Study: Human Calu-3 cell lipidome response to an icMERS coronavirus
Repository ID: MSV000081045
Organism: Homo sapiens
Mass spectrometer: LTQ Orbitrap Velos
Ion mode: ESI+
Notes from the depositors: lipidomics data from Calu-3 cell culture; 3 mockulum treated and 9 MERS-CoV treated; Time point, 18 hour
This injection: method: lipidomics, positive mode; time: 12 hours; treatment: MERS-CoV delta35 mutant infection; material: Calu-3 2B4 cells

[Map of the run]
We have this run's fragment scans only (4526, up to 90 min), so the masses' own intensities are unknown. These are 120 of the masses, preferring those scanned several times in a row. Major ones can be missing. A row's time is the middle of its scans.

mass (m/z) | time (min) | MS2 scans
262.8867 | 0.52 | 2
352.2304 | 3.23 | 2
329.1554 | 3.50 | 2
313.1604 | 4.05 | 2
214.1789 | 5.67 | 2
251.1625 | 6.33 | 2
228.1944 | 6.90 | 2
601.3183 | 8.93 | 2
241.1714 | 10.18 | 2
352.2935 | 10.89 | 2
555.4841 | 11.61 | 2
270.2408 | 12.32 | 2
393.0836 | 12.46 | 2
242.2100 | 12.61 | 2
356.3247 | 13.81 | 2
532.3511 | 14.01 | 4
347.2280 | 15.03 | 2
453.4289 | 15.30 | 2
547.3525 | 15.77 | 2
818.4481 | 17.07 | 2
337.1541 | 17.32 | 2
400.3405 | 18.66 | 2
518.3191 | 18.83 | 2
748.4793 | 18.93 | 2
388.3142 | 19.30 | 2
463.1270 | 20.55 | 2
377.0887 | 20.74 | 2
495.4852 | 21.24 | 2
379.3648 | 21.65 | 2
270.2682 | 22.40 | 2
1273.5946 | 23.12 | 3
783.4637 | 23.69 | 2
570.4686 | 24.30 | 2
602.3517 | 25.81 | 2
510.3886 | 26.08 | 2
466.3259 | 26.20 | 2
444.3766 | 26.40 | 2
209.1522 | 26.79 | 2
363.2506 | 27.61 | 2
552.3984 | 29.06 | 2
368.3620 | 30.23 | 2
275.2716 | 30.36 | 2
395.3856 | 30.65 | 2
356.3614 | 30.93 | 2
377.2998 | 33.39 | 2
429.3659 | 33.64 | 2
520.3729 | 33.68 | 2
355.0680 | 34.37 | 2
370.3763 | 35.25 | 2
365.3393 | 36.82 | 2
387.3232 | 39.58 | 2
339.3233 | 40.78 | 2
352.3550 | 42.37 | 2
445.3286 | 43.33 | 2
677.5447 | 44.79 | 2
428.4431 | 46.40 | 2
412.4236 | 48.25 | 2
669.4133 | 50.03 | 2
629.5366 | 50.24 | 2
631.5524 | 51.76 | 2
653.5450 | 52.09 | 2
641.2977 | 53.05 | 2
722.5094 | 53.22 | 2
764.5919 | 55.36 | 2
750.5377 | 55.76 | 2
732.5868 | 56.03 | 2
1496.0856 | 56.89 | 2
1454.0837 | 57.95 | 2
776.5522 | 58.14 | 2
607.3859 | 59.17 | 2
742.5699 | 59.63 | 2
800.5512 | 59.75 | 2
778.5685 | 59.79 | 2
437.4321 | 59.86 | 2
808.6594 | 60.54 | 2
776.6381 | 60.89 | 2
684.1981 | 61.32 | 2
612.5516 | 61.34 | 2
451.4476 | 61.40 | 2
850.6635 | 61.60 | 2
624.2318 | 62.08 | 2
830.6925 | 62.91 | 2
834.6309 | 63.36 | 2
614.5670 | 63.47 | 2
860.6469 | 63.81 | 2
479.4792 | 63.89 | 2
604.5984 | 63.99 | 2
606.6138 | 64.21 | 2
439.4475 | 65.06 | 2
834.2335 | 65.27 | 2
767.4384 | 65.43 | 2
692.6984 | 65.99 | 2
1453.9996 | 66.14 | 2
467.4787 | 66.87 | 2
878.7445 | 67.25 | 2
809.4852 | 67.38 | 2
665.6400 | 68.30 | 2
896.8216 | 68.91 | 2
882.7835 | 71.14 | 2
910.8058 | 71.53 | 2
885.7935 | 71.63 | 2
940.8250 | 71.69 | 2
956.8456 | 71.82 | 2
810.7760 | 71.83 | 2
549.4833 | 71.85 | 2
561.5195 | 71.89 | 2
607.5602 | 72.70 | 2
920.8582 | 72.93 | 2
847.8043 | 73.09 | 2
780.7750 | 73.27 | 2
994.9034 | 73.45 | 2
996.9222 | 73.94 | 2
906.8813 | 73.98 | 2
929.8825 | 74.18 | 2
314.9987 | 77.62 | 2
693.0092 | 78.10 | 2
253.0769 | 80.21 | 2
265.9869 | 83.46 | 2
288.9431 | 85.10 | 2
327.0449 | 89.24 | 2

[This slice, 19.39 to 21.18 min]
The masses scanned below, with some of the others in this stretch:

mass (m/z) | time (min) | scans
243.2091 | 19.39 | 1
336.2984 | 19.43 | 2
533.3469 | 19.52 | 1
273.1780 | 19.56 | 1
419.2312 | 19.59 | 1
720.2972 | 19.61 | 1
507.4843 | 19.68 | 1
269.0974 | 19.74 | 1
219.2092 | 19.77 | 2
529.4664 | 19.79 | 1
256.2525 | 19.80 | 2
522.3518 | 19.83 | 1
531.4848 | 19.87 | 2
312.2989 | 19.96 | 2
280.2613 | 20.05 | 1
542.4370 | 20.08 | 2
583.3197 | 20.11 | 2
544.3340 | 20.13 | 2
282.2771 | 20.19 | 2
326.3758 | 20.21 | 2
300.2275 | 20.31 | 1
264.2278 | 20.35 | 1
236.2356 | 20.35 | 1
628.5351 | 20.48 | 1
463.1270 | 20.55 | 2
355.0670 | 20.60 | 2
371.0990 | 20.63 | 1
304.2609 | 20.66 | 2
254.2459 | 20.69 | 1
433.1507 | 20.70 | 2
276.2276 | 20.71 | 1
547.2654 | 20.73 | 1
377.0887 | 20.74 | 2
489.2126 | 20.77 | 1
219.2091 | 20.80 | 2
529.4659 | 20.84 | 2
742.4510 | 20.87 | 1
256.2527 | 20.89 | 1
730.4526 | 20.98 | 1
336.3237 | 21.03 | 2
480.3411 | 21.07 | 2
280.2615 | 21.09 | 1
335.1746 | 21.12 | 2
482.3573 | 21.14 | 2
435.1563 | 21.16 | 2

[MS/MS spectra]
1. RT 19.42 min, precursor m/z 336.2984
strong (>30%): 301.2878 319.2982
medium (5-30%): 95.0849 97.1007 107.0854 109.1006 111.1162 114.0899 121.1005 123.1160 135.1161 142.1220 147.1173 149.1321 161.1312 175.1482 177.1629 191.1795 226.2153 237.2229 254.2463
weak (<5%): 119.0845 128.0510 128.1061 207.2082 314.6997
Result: C20H38N3O+; most likely C20H37N3O as [M+H]+. No structure assigned. A better scan would help confirm this.
Assigned peaks:
m/z 319.2982 C20H37N3+•
m/z 254.2463 C16H32NO+ loss of C4H6N2
m/z 226.2153 C14H28NO+ loss of C6H10N2
m/z 191.1795 C14H23+ loss of C6H15N3O
m/z 177.1629 C13H21+ loss of C7H17N3O
m/z 175.1482 C13H19+ loss of C7H19N3O
m/z 161.1312 C12H17+ loss of C8H21N3O
m/z 149.1321 C11H17+ loss of C9H21N3O
m/z 147.1173 C11H15+ loss of C9H23N3O
m/z 142.1220 C8H16NO+ loss of C12H22N2
m/z 135.1161 C10H15+
m/z 128.1061 C7H14NO+
m/z 123.1160 C9H15+
m/z 121.1005 C9H13+
m/z 119.0845 C9H11+
m/z 111.1162 C8H15+
m/z 109.1006 C8H13+
m/z 107.0854 C8H11+
m/z 97.1007 C7H13+
m/z 95.0849 C7H11+

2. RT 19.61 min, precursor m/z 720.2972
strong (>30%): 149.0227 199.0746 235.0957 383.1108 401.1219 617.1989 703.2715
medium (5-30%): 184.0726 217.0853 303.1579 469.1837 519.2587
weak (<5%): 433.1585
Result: Best ion formula, uncertain: C39H46NO12+.
Assigned peaks:
m/z 703.2715 C39H43O12+ loss of NH3
m/z 617.1989 C34H33O11+ loss of C5H13NO
m/z 519.2587 C28H39O9+
m/z 469.1837 C26H29O8+
m/z 401.1219 C21H21O8+
m/z 383.1108 C21H19O7+
m/z 303.1579 C18H23O4+
m/z 235.0957 C13H15O4+
m/z 217.0853 C13H13O3+
m/z 199.0746 C13H11O2+
m/z 149.0227 C8H5O3+

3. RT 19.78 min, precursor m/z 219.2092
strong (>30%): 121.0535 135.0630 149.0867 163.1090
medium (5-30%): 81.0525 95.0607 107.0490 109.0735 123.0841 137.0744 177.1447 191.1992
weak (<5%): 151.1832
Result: The ion is C16H27+. A better scan would help confirm this. Some main peaks are unassigned, so the spectrum may be mixed.

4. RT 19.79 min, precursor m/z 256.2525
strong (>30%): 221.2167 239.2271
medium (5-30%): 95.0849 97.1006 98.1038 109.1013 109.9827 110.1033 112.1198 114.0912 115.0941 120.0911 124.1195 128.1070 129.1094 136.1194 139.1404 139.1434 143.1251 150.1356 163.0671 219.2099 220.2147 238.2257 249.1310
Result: Neutral losses: NH3 to 239.2271, H2O + NH3 to 221.2167.

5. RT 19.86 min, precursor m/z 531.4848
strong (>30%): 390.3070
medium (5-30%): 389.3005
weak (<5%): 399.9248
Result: Best ion formula, uncertain: C34H63N2O2+. A better scan would help confirm this. Some main peaks are unassigned, so the spectrum may be mixed.

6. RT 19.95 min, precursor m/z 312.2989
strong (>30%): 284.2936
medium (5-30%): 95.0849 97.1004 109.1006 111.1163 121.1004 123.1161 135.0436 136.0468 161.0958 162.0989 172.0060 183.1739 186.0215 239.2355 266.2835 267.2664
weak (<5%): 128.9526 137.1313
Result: Formula candidates: C18H38N3O+, score 0.57. Top candidate: [M+H]+ of C18H37N3O. Under C18H38N3O+: assigned product ions: 239.2355 C16H31O+, 183.1739 C12H23O+, 161.0958 C11H13O+, 137.1313 C10H17+, 123.1161 C9H15+, 121.1004 C9H13+, 111.1163 C8H15+, 109.1006 C8H13+, 97.1004 C7H13+, 95.0849 C7H11+.

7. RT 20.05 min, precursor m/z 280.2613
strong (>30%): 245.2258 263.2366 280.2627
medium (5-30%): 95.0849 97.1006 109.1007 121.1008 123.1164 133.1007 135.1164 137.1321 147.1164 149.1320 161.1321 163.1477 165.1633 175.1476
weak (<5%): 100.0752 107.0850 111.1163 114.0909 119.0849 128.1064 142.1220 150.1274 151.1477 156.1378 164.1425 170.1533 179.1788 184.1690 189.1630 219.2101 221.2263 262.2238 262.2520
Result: The ion is C18H34NO+.
Assigned peaks:
m/z 280.2627 C18H34NO+ precursor
m/z 263.2366 C18H31O+ loss of NH3
m/z 262.2520 C18H32N+ loss of H2O
m/z 245.2258 C18H29+ loss of H2O + NH3
m/z 221.2263 C16H29+ loss of C2H5NO
m/z 219.2101 C16H27+ loss of C2H7NO
m/z 184.1690 C11H22NO+ loss of C7H12
m/z 179.1788 C13H23+ loss of C5H11NO
m/z 170.1533 C10H20NO+ loss of C8H14
m/z 165.1633 C12H21+ loss of C6H13NO
m/z 164.1425 C11H18N+ loss of C7H16O
m/z 163.1477 C12H19+ loss of C6H15NO
m/z 156.1378 C9H18NO+ loss of C9H16
m/z 151.1477 C11H19+ loss of C7H15NO
m/z 150.1274 C10H16N+ loss of C8H18O
m/z 149.1320 C11H17+ loss of C7H17NO
m/z 147.1164 C11H15+
m/z 142.1220 C8H16NO+ loss of C10H18
m/z 137.1321 C10H17+ loss of C8H17NO
m/z 135.1164 C10H15+ loss of C8H19NO
m/z 133.1007 C10H13+
m/z 128.1064 C7H14NO+ loss of C11H20
m/z 123.1164 C9H15+ loss of C9H19NO
m/z 121.1008 C9H13+ loss of C9H21NO
m/z 119.0849 C9H11+
m/z 114.0909 C6H12NO+ loss of C12H22
m/z 111.1163 C8H15+ loss of C10H19NO
m/z 109.1007 C8H13+ loss of C10H21NO
m/z 107.0850 C8H11+ loss of C10H23NO
m/z 100.0752 C5H10NO+ loss of C13H24
m/z 97.1006 C7H13+ loss of C11H21NO
m/z 95.0849 C7H11+ loss of C11H23NO

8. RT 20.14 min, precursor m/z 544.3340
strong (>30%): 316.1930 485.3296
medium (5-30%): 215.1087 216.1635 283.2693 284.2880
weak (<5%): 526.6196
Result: Best ion formula, uncertain: C28H51NO7P+. A better scan would help confirm this.

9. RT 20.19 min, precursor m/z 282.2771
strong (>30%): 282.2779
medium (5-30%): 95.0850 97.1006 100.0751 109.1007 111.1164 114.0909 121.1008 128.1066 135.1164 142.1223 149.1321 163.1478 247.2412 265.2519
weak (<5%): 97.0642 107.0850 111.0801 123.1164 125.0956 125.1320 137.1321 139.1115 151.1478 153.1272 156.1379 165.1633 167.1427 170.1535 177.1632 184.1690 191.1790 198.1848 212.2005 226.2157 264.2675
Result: Lipid FA 18:1 amide (C18H35NO, [M+H]+), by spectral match.
Assigned peaks:
m/z 282.2779 C18H36NO+ precursor
m/z 265.2519 C18H33O+ loss of NH3
m/z 247.2412 C18H31+ loss of H2O + NH3
m/z 226.2157 C14H28NO+ loss of C4H8
m/z 212.2005 C13H26NO+ loss of C5H10
m/z 198.1848 C12H24NO+ loss of C6H12
m/z 184.1690 C11H22NO+ loss of C7H14
m/z 170.1535 C10H20NO+ loss of C8H16
m/z 167.1427 C11H19O+ loss of C7H17N
m/z 165.1633 C12H21+ loss of C6H15NO
m/z 156.1379 C9H18NO+ loss of C9H18
m/z 153.1272 C10H17O+ loss of C8H19N
m/z 151.1478 C11H19+ loss of C7H17NO
m/z 149.1321 C11H17+
m/z 142.1223 C8H16NO+ loss of C10H20
m/z 139.1115 C9H15O+ loss of C9H21N
m/z 137.1321 C10H17+ loss of C8H19NO
m/z 135.1164 C10H15+
m/z 128.1066 C7H14NO+ loss of C11H22
m/z 125.1320 C9H17+ loss of C9H19NO
m/z 125.0956 C8H13O+ loss of C10H23N
m/z 123.1164 C9H15+ loss of C9H21NO
m/z 121.1008 C9H13+
m/z 114.0909 C6H12NO+ loss of C12H24
m/z 111.1164 C8H15+ loss of C10H21NO
m/z 111.0801 C7H11O+ loss of C11H25N
m/z 109.1007 C8H13+ loss of C10H23NO
m/z 107.0850 C8H11+
m/z 100.0751 C5H10NO+ loss of C13H26
m/z 97.1006 C7H13+ loss of C11H23NO
m/z 97.0642 C6H9O+ loss of C12H27N
m/z 95.0850 C7H11+ loss of C11H25NO

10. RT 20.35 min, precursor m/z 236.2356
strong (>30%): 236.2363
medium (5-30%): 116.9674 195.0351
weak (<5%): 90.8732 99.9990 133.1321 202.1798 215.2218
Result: Best ion formula, uncertain: C16H30N+. Another ion of the same compound would help confirm this.

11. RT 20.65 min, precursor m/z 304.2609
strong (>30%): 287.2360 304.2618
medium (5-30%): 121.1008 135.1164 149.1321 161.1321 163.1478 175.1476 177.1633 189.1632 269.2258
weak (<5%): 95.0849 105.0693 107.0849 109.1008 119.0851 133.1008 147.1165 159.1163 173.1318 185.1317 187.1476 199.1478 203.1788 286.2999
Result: The ion is C20H34NO+. Likely class: Fatty Acyls.
Assigned peaks:
m/z 304.2618 C20H34NO+ precursor
m/z 287.2360 C20H31O+ loss of NH3
m/z 269.2258 C20H29+ loss of H2O + NH3
m/z 203.1788 C15H23+ loss of C5H11NO
m/z 189.1632 C14H21+ loss of C6H13NO
m/z 187.1476 C14H19+ loss of C6H15NO
m/z 177.1633 C13H21+ loss of C7H13NO
m/z 175.1476 C13H19+ loss of C7H15NO
m/z 173.1318 C13H17+ loss of C7H17NO
m/z 163.1478 C12H19+ loss of C8H15NO
m/z 161.1321 C12H17+ loss of C8H17NO
m/z 159.1163 C12H15+ loss of C8H19NO
m/z 149.1321 C11H17+ loss of C9H17NO
m/z 147.1165 C11H15+ loss of C9H19NO
m/z 135.1164 C10H15+ loss of C10H19NO
m/z 133.1008 C10H13+ loss of C10H21NO
m/z 121.1008 C9H13+ loss of C11H21NO
m/z 119.0851 C9H11+ loss of C11H23NO
m/z 109.1008 C8H13+ loss of C12H21NO
m/z 107.0849 C8H11+ loss of C12H23NO
m/z 105.0693 C8H9+ loss of C12H25NO
m/z 95.0849 C7H11+

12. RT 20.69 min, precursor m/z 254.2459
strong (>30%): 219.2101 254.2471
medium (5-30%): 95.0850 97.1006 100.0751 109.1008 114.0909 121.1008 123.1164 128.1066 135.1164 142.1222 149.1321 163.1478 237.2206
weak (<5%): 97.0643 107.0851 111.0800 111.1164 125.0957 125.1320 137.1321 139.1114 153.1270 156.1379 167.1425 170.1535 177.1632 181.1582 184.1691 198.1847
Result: C16H32NO+; most likely C16H31NO as [M+H]+. No structure assigned.
Assigned peaks:
m/z 254.2471 C16H32NO+ precursor
m/z 237.2206 C16H29O+ loss of NH3
m/z 219.2101 C16H27+ loss of H2O + NH3
m/z 198.1847 C12H24NO+ loss of C4H8
m/z 184.1691 C11H22NO+ loss of C5H10
m/z 181.1582 C12H21O+ loss of C4H11N
m/z 177.1632 C13H21+
m/z 170.1535 C10H20NO+ loss of C6H12
m/z 167.1425 C11H19O+ loss of C5H13N
m/z 156.1379 C9H18NO+ loss of C7H14
m/z 153.1270 C10H17O+ loss of C6H15N
m/z 142.1222 C8H16NO+ loss of C8H16
m/z 139.1114 C9H15O+ loss of C7H17N
m/z 137.1321 C10H17+ loss of C6H15NO
m/z 135.1164 C10H15+
m/z 128.1066 C7H14NO+ loss of C9H18
m/z 125.1320 C9H17+ loss of C7H15NO
m/z 125.0957 C8H13O+ loss of C8H19N
m/z 123.1164 C9H15+ loss of C7H17NO
m/z 121.1008 C9H13+
m/z 114.0909 C6H12NO+ loss of C10H20
m/z 111.1164 C8H15+ loss of C8H17NO
m/z 111.0800 C7H11O+ loss of C9H21N
m/z 109.1008 C8H13+ loss of C8H19NO
m/z 107.0851 C8H11+
m/z 100.0751 C5H10NO+ loss of C11H22
m/z 97.1006 C7H13+ loss of C9H19NO
m/z 97.0643 C6H9O+ loss of C10H23N
m/z 95.0850 C7H11+ loss of C9H21NO

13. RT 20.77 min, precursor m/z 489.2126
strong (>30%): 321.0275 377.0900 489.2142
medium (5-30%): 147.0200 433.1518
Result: Neutral losses: C4H8 to 433.1518. Formula candidates: C23H39O7P2+, score 0.34; C28H35NaO4P+, score 0.10.

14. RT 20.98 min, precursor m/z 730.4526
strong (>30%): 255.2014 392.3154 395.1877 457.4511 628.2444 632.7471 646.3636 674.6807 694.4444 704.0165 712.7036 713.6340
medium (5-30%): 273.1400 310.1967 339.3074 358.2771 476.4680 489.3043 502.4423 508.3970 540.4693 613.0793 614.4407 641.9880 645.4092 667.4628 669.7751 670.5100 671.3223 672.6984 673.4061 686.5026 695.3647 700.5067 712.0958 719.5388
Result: Best ion formula, uncertain: C40H70Cl2NO6+. Another ion of the same compound would help confirm this. Some main peaks are unassigned, so the spectrum may be mixed.

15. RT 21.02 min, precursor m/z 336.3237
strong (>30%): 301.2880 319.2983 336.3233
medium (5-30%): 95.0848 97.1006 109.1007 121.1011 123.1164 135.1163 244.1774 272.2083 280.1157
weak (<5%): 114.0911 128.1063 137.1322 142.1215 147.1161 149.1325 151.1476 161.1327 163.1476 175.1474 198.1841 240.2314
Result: The ion is C22H42NO+.
Assigned peaks:
m/z 336.3233 C22H42NO+ precursor
m/z 319.2983 C22H39O+ loss of NH3
m/z 301.2880 C22H37+ loss of H2O + NH3
m/z 240.2314 C15H30NO+ loss of C7H12
m/z 198.1841 C12H24NO+ loss of C10H18
m/z 175.1474 C13H19+
m/z 163.1476 C12H19+ loss of C10H23NO
m/z 161.1327 C12H17+
m/z 151.1476 C11H19+ loss of C11H23NO
m/z 149.1325 C11H17+ loss of C11H25NO
m/z 147.1161 C11H15+
m/z 142.1215 C8H16NO+ loss of C14H26
m/z 137.1322 C10H17+ loss of C12H25NO
m/z 135.1163 C10H15+
m/z 128.1063 C7H14NO+
m/z 123.1164 C9H15+
m/z 121.1011 C9H13+
m/z 114.0911 C6H12NO+
m/z 109.1007 C8H13+
m/z 97.1006 C7H13+
m/z 95.0848 C7H11+

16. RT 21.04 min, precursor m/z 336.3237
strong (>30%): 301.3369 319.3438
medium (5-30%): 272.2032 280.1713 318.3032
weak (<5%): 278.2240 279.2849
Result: The ion is C22H42NO+. A better scan would help confirm this. Some main peaks are unassigned, so the spectrum may be mixed.

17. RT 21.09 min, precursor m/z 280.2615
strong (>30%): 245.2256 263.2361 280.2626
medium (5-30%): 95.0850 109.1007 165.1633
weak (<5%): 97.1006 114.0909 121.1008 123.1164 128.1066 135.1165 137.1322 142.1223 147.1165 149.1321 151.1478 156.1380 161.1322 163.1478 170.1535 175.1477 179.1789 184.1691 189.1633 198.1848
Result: The ion is C18H34NO+.
Assigned peaks:
m/z 280.2626 C18H34NO+ precursor
m/z 263.2361 C18H31O+ loss of NH3
m/z 245.2256 C18H29+ loss of H2O + NH3
m/z 198.1848 C12H24NO+ loss of C6H10
m/z 184.1691 C11H22NO+ loss of C7H12
m/z 179.1789 C13H23+ loss of C5H11NO
m/z 170.1535 C10H20NO+ loss of C8H14
m/z 165.1633 C12H21+ loss of C6H13NO
m/z 163.1478 C12H19+ loss of C6H15NO
m/z 156.1380 C9H18NO+ loss of C9H16
m/z 151.1478 C11H19+ loss of C7H15NO
m/z 149.1321 C11H17+ loss of C7H17NO
m/z 147.1165 C11H15+
m/z 142.1223 C8H16NO+ loss of C10H18
m/z 137.1322 C10H17+ loss of C8H17NO
m/z 135.1165 C10H15+ loss of C8H19NO
m/z 128.1066 C7H14NO+ loss of C11H20
m/z 123.1164 C9H15+ loss of C9H19NO
m/z 121.1008 C9H13+ loss of C9H21NO
m/z 114.0909 C6H12NO+ loss of C12H22
m/z 109.1007 C8H13+ loss of C10H21NO
m/z 97.1006 C7H13+ loss of C11H21NO
m/z 95.0850 C7H11+ loss of C11H23NO

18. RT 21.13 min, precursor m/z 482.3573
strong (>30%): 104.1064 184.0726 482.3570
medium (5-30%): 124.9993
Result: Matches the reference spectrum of LPC O-16:0: C24H52NO6P, ion [M+H]+. The isomer PC O-16:0 fits about as well.
Assigned peaks:
m/z 482.3570 C24H53NO6P+ precursor
m/z 184.0726 C5H15NO4P+
m/z 124.9993 C2H6O4P+
m/z 104.1064 C5H14NO+

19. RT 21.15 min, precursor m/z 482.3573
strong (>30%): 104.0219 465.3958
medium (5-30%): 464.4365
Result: The ion is C24H53NO6P+. A better scan would help confirm this.

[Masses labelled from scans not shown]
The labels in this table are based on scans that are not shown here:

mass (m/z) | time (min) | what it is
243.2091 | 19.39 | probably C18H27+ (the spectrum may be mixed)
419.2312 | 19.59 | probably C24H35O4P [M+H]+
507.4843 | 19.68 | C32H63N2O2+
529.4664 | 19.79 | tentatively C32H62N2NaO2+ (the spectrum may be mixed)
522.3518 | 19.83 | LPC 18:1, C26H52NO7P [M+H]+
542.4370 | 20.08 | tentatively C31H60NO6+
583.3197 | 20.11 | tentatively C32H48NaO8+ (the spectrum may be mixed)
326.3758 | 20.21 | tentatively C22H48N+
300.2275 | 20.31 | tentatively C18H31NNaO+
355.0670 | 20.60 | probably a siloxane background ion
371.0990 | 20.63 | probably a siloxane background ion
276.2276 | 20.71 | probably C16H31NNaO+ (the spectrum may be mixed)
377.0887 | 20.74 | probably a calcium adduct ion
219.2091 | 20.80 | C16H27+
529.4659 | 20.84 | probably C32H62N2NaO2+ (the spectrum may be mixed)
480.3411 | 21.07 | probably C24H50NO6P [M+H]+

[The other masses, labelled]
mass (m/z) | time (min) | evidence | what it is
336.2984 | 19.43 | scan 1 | probably C20H37N3O [M+H]+
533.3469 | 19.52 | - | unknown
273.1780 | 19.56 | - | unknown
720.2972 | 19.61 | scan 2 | tentatively C39H46NO12+
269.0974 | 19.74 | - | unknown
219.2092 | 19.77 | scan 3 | probably C16H27+ (the spectrum may be mixed)
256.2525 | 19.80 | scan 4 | unknown
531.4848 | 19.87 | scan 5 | tentatively C34H63N2O2+ (the spectrum may be mixed)
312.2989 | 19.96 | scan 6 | unknown
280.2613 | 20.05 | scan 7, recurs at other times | C18H34NO+ (perhaps background, or a peak's tail)
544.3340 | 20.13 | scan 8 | tentatively C28H51NO7P+
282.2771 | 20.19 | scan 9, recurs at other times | putatively FA 18:1 amide, C18H35NO [M+H]+, usually a lab contaminant (perhaps background, or a peak's tail)
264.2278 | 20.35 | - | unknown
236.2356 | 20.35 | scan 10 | tentatively C16H30N+
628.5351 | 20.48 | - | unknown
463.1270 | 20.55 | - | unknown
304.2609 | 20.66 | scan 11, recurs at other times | C20H34NO+ (perhaps background, or a peak's tail)
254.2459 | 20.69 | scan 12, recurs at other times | probably C16H31NO [M+H]+ (perhaps background, or a peak's tail)
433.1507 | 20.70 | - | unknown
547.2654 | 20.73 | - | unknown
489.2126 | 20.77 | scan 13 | unknown
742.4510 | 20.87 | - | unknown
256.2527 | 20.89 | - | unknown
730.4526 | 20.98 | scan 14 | tentatively C40H70Cl2NO6+ (the spectrum may be mixed)
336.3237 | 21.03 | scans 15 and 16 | C22H42NO+
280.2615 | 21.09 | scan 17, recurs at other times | C18H34NO+ (perhaps background, or a peak's tail)
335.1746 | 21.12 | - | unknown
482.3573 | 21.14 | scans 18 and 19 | putatively LPC O-16:0 or an isomer, C24H52NO6P [M+H]+
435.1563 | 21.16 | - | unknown